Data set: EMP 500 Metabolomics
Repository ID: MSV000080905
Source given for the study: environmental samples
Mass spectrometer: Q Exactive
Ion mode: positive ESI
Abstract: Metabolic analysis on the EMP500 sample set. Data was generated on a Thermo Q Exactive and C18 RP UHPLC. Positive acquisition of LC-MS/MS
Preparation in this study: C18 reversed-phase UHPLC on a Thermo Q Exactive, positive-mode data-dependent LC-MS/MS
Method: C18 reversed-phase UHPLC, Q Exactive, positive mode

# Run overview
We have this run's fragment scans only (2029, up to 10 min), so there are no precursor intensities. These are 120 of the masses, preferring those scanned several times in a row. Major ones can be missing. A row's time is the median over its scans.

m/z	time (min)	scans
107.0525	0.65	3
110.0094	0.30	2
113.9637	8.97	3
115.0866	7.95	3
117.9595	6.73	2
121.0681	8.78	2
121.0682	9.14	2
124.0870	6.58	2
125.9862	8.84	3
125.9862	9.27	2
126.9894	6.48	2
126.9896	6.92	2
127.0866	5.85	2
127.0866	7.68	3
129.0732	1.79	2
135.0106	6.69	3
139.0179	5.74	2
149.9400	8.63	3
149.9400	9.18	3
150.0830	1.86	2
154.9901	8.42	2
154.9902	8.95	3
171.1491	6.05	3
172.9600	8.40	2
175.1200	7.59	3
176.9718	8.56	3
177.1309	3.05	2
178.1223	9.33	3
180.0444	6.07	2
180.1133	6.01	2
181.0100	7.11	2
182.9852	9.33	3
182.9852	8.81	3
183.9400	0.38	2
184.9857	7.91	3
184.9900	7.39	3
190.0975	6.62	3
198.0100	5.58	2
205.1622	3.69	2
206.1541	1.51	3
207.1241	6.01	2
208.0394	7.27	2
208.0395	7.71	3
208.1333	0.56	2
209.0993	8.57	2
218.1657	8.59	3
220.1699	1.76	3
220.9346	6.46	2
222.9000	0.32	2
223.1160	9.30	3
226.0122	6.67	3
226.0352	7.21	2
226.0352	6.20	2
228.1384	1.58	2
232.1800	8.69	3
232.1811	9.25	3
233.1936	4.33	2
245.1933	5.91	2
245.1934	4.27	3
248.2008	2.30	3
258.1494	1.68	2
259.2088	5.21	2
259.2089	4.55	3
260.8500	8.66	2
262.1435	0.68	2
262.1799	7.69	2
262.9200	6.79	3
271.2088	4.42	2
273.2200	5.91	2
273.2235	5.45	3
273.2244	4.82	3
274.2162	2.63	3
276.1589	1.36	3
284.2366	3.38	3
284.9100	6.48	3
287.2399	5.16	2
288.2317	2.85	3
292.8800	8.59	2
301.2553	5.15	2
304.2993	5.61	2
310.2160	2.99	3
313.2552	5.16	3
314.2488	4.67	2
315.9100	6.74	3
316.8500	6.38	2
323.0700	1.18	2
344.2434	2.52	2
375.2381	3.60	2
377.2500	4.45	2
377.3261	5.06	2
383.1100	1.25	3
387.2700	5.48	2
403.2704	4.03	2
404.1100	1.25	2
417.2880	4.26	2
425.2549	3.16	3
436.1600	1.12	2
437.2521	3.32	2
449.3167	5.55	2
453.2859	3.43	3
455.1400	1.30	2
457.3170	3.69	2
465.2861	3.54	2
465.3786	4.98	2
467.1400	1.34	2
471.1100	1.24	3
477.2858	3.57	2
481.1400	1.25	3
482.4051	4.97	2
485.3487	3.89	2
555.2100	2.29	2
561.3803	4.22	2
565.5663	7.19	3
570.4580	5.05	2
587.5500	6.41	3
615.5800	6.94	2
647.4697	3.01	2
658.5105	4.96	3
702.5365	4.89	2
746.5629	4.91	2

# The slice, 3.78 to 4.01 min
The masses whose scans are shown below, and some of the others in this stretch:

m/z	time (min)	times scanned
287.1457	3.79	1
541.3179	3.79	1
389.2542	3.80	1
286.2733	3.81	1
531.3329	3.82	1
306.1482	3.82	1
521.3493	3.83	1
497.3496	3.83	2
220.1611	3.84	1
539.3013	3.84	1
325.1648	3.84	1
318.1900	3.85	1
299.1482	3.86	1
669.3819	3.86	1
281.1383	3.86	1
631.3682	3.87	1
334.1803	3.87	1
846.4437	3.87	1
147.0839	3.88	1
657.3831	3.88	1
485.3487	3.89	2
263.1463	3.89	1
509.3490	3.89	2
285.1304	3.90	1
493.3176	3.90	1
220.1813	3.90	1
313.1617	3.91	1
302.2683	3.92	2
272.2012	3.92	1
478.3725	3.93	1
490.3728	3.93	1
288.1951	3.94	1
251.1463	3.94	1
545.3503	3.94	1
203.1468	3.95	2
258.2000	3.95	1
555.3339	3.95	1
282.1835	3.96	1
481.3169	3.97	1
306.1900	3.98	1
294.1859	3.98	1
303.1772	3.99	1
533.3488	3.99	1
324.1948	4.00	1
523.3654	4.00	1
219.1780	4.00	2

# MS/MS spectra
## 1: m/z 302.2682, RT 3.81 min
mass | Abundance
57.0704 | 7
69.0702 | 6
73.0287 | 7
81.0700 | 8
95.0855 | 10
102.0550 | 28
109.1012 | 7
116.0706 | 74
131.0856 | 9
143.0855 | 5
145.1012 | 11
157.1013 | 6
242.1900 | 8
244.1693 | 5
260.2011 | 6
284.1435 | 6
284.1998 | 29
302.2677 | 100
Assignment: [M+H]+ of C17H35NO3; a weak lead is CCCCCCCCCCCCCNC(C(=O)O)C(C)O or something close to it. A better scan would help confirm this.
Annotated peaks: 57.0704 = C4H9+; 69.0702 = C5H9+; 73.0287 = C3H5O2+; 81.0700 = C6H9+; 95.0855 = C7H11+; 102.0550 = C4H8NO2+; 109.1012 = C8H13+; 116.0706 = C5H10NO2+; 131.0856 = C10H11+; 145.1012 = C11H13+; 302.2677 = precursor

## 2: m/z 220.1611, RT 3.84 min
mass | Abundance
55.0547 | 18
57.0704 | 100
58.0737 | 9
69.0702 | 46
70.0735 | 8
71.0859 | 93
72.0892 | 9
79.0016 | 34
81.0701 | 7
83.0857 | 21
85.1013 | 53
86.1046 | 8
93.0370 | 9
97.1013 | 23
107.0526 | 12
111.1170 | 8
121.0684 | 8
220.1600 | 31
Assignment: No confident formula. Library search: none.

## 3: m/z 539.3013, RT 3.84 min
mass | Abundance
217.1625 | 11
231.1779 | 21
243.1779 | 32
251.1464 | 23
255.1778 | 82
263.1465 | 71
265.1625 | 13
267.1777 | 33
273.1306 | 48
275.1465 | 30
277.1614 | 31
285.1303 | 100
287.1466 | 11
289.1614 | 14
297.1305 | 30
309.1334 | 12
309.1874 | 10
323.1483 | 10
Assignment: No confident formula. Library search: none.

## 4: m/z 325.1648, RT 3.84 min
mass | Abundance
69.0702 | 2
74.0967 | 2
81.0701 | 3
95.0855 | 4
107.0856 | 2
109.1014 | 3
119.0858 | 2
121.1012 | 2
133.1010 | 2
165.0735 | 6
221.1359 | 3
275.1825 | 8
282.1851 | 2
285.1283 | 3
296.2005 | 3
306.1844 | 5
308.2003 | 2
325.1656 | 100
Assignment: Fragments with one fitting formula: 133.1010 C10H13+, 121.1012 C9H13+, 119.0858 C9H11+, 109.1014 C8H13+, 107.0856 C8H11+, 95.0855 C7H11+, 81.0701 C6H9+, 74.0967 C4H12N+, 69.0702 C5H9+. No confident formula. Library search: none.

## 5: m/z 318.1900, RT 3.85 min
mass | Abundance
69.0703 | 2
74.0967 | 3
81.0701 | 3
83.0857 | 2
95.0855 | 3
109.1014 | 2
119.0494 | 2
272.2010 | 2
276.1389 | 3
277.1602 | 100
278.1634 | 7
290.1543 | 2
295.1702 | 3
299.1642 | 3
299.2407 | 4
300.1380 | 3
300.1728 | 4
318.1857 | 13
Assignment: Composition C15H28NO6+; not identified further. A better scan would help confirm this. Much of the strong signal is not assigned to this ion.

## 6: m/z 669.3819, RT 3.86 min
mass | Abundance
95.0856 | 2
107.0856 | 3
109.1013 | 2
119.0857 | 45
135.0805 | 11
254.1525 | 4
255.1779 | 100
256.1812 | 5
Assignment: Fragments with one fitting formula: 119.0857 C9H11+. Ranked ion formulas (unconfirmed): C39H57O7S+ 0.19. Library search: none.

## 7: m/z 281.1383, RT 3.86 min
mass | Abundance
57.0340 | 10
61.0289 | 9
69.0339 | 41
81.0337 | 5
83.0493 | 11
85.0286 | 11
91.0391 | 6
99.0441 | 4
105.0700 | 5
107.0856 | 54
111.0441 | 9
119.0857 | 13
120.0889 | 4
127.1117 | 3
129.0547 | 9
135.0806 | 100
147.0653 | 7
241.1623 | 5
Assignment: Composition C15H21O5+; not identified further.
Annotated peaks: 57.0340 = C3H5O+; 61.0289 = C2H5O2+; 69.0339 = C4H5O+; 81.0337 = C5H5O+; 83.0493 = C5H7O+; 85.0286 = C4H5O2+; 91.0391 = C3H7O3+; 105.0700 = C8H9+; 107.0856 = C8H11+; 111.0441 = C6H7O2+; 119.0857 = C9H11+; 129.0547 = C6H9O3+; 135.0806 = C9H11O+; 147.0653 = C6H11O4+
Possible structures for C15H22O6 [M+H-H2O]+ (probability): Cc1ccc(C2OC(CO)C(O)C(C(O)CO)O2)cc1C 27%; Cc1ccc(C2OCC(O)C(C(O)C(O)CO)O2)cc1C 9%; Cc1ccc(C2OCC(O)C(C(O)C(O)CO)O2)c(C)c1 7%; something else 57%

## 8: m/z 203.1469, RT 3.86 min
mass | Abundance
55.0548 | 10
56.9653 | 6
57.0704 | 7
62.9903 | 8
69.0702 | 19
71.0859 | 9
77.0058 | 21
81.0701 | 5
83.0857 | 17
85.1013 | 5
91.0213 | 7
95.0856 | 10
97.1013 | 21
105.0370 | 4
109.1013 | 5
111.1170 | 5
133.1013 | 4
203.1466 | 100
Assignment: Likely formula C11H22OS ([M+H]+, ion C11H23OS+).
Annotated peaks: 55.0548 = C4H7+; 57.0704 = C4H9+; 62.9903 = CH3OS+; 69.0702 = C5H9+; 71.0859 = C5H11+; 77.0058 = C2H5OS+; 81.0701 = C6H9+; 83.0857 = C6H11+; 85.1013 = C6H13+; 91.0213 = C3H7OS+; 95.0856 = C7H11+; 97.1013 = C7H13+; 105.0370 = C4H9OS+; 109.1013 = C8H13+; 111.1170 = C8H15+; 203.1466 = precursor

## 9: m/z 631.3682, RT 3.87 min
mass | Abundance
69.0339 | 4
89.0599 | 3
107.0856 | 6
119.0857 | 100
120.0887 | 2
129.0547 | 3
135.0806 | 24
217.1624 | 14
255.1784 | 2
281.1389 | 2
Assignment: Best ion formula, uncertain: C32H55O12+. Another ion of the same compound would help confirm this.
Annotated peaks: 107.0856 = C8H11+; 119.0857 = C9H11+; 135.0806 = C9H11O+

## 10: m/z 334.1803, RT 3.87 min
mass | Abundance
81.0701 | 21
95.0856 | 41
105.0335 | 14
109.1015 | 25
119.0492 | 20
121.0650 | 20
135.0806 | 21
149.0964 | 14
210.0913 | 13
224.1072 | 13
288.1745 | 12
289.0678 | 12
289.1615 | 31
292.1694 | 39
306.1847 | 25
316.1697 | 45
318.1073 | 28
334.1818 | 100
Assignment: Best ion formula, uncertain: C22H24NO2+.
Annotated peaks: 81.0701 = C6H9+; 95.0856 = C7H11+; 105.0335 = C7H5O+; 109.1015 = C8H13+; 119.0492 = C8H7O+; 121.0650 = C8H9O+; 135.0806 = C9H11O+; 149.0964 = C10H13O+; 210.0913 = C14H12NO+; 224.1072 = C15H14NO+; 288.1745 = C21H22N+; 292.1694 = C20H22NO+; 306.1847 = C21H24NO+; 316.1697 = C22H22NO+; 334.1818 = precursor

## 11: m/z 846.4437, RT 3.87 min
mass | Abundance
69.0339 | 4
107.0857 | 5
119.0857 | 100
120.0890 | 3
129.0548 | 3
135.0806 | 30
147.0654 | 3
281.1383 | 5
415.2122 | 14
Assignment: Best ion formula, uncertain: C48H64NO12+. Another ion of the same compound would help confirm this.
Annotated peaks: 107.0857 = C8H11+; 119.0857 = C9H11+; 135.0806 = C9H11O+; 281.1383 = C15H21O5+; 415.2122 = C24H31O6+

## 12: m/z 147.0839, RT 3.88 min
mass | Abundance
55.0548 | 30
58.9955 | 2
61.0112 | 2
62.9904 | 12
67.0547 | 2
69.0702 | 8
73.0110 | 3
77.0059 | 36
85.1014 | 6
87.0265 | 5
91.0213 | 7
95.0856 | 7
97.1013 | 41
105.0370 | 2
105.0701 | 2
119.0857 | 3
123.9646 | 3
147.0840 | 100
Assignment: Likely formula C7H14OS ([M+H]+, ion C7H15OS+).
Annotated peaks: 55.0548 = C4H7+; 58.9955 = C2H3S+; 61.0112 = C2H5S+; 62.9904 = CH3OS+; 69.0702 = C5H9+; 73.0110 = C3H5S+; 77.0059 = C2H5OS+; 85.1014 = C6H13+; 87.0265 = C4H7S+; 91.0213 = C3H7OS+; 95.0856 = C7H11+; 97.1013 = C7H13+; 105.0370 = C4H9OS+; 147.0840 = precursor

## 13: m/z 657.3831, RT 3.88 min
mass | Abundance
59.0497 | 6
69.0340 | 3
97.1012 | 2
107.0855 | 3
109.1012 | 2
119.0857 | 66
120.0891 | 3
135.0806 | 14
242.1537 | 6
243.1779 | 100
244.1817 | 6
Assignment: Fragments with one fitting formula: 119.0857 C9H11+, 59.0497 C3H7O+. No confident formula. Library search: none.

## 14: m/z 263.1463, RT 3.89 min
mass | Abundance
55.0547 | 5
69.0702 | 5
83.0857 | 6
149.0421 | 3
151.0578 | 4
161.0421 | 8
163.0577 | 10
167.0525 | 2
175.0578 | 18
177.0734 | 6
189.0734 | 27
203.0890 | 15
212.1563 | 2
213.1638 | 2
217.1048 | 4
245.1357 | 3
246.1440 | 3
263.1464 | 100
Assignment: Composition C16H23OS+; not identified further.
Annotated peaks: 55.0547 = C4H7+; 69.0702 = C5H9+; 83.0857 = C6H11+; 149.0421 = C9H9S+; 151.0578 = C9H11S+; 161.0421 = C10H9S+; 163.0577 = C10H11S+; 167.0525 = C9H11OS+; 175.0578 = C11H11S+; 177.0734 = C11H13S+; 189.0734 = C12H13S+; 203.0890 = C13H15S+; 213.1638 = C16H21+; 217.1048 = C14H17S+; 245.1357 = C16H21S+; 246.1440 = C16H22S+•; 263.1464 = precursor

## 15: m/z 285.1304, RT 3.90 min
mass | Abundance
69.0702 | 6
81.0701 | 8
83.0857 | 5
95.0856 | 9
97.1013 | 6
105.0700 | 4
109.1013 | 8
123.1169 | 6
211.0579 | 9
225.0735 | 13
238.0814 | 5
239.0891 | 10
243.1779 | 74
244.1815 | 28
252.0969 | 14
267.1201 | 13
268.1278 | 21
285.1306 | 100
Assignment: Neutral losses: H2O to 267.1201, C2H6O to 239.0891. Fragments with one fitting formula: 123.1169 C9H15+, 109.1013 C8H13+, 105.0700 C8H9+, 97.1013 C7H13+, 95.0856 C7H11+, 83.0857 C6H11+, 81.0701 C6H9+, 69.0702 C5H9+. No confident formula. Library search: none.

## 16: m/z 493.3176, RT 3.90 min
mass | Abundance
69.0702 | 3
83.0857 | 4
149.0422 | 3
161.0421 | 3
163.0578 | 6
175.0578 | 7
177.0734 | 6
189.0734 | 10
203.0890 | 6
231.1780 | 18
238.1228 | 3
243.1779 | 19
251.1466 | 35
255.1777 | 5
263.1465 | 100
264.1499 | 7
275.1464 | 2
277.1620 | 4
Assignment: No confident formula. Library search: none.

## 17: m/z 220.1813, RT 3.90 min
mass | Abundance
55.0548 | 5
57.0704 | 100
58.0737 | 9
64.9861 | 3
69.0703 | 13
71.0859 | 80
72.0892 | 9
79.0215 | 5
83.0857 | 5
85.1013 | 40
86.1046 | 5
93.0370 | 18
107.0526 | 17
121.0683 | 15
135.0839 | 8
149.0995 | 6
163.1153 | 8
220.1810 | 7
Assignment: Likely formula C12H26OS ([M+H]+, ion C12H27OS+). What was isolated is the M+1 isotope of that ion.

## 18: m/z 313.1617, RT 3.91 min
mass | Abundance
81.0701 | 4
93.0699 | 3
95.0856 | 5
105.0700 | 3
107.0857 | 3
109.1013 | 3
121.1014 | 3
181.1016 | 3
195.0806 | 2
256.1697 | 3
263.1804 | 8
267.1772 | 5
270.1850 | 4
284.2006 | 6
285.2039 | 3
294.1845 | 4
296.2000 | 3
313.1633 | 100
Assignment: Fragments with one fitting formula: 121.1014 C9H13+, 109.1013 C8H13+, 107.0857 C8H11+, 105.0700 C8H9+, 95.0856 C7H11+, 93.0699 C7H9+, 81.0701 C6H9+. No confident formula. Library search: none.

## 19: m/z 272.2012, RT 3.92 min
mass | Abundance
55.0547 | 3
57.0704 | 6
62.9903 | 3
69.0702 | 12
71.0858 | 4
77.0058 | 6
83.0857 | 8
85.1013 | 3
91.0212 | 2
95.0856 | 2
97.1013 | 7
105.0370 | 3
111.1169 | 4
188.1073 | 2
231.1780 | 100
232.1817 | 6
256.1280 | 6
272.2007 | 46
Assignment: Composition C18H26NO+; not identified further. Much of the strong signal is not assigned to this ion.

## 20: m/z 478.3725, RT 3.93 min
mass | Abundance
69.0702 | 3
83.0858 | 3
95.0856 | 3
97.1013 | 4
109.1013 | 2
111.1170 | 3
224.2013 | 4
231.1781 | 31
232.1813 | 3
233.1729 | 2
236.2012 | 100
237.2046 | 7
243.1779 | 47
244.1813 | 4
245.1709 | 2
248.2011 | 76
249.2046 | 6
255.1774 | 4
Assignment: Ranked ion formulas (unconfirmed): C29H52NO2S+ 0.15. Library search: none.

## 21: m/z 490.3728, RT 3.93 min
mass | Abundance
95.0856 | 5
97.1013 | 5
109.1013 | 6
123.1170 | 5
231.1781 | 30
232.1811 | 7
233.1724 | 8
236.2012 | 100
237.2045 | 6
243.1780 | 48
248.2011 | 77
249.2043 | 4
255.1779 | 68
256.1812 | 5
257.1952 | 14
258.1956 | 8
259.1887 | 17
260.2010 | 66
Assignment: Fragments with one fitting formula: 123.1170 C9H15+, 109.1013 C8H13+, 95.0856 C7H11+. No confident formula. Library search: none.

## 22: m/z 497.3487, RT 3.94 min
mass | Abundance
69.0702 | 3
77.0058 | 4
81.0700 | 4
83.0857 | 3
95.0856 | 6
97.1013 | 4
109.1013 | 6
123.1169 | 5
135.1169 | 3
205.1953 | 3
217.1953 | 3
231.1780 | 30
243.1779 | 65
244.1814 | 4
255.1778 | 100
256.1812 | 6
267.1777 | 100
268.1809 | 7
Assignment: Fragments with one fitting formula: 109.1013 C8H13+, 95.0856 C7H11+. Ranked ion formulas (unconfirmed): C29H53O2S2+ 0.10. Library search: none.

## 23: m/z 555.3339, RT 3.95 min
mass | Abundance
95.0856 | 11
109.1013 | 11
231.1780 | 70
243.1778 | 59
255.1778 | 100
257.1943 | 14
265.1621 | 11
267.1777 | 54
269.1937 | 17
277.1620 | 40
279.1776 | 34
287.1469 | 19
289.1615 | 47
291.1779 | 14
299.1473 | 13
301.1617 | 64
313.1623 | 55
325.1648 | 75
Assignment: Fragments with one fitting formula: 109.1013 C8H13+, 95.0856 C7H11+. No confident formula. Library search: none.

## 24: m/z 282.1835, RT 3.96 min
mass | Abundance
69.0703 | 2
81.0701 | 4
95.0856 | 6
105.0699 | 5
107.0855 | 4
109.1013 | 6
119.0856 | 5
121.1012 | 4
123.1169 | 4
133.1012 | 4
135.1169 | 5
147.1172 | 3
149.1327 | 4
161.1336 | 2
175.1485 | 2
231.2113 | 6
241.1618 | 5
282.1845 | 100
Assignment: [M+K]+ of C14H29NO2; a weak lead is N-lauroylethanolamine, CCCCCCCCCCCC(=O)NCCO or something close to it. Another ion of the same compound would help confirm this.
Annotated peaks: 69.0703 = C5H9+; 81.0701 = C6H9+; 95.0856 = C7H11+; 105.0699 = C8H9+; 107.0855 = C8H11+; 109.1013 = C8H13+; 119.0856 = C9H11+; 121.1012 = C9H13+; 123.1169 = C9H15+; 133.1012 = C10H13+; 135.1169 = C10H15+; 147.1172 = C11H15+; 149.1327 = C11H17+; 161.1336 = C12H17+; 175.1485 = C13H19+; 282.1845 = precursor

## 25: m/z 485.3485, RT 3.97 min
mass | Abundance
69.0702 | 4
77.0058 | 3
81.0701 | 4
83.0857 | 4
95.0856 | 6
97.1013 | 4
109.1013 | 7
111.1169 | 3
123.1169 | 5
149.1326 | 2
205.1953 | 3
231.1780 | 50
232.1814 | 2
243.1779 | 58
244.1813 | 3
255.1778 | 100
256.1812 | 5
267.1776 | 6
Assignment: Best ion formula, uncertain: C28H45N4O3+. A better scan would help confirm this. Much of the strong signal is not assigned to this ion.

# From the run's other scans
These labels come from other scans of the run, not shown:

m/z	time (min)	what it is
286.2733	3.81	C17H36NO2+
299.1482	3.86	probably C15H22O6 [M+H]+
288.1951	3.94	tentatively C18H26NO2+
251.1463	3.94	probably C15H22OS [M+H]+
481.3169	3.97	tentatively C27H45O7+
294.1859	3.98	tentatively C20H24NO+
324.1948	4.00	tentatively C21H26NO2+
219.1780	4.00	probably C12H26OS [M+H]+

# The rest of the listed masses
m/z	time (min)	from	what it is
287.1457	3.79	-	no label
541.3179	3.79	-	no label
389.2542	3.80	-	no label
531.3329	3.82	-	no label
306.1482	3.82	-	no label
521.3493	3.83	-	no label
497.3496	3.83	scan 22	no label
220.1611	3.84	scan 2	no label
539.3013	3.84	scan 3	no label
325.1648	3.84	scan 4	no label
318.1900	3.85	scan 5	probably C15H28NO6+ (the spectrum may be mixed)
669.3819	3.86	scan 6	no label
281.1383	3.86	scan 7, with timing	probably [M+H-H2O]+ of the molecule that gives 299.1482 (C15H22O6)
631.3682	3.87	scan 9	tentatively C32H55O12+
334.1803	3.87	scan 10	tentatively C22H24NO2+
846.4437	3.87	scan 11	tentatively C48H64NO12+
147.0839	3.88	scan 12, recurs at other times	probably C7H14OS [M+H]+ (perhaps background, or a peak's tail)
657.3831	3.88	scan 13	no label
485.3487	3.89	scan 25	tentatively C28H45N4O3+ (the spectrum may be mixed)
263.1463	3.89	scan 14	C16H23OS+
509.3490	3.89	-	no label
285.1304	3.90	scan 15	no label
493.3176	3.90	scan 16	no label
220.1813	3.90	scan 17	perhaps an isotope peak of C12H27OS+
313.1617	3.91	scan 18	no label
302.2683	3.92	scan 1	tentatively CCCCCCCCCCCCCNC(C(=O)O)C(C)O or an isomer, C17H35NO3 [M+H]+
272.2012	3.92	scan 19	probably C18H26NO+ (the spectrum may be mixed)
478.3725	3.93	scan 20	no label
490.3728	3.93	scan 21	no label
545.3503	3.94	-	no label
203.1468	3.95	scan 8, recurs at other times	probably C11H22OS [M+H]+ (perhaps background, or a peak's tail)
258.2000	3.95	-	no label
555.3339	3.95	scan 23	no label
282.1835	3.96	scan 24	tentatively N-lauroylethanolamine or an isomer, C14H29NO2 [M+K]+
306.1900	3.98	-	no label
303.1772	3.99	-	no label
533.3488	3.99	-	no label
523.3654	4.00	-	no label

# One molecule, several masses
- At 3.86 min, 2 masses probably come from one molecule, C15H22O6: 299.1482 [M+H]+ and 281.1383 [M+H-H2O]+.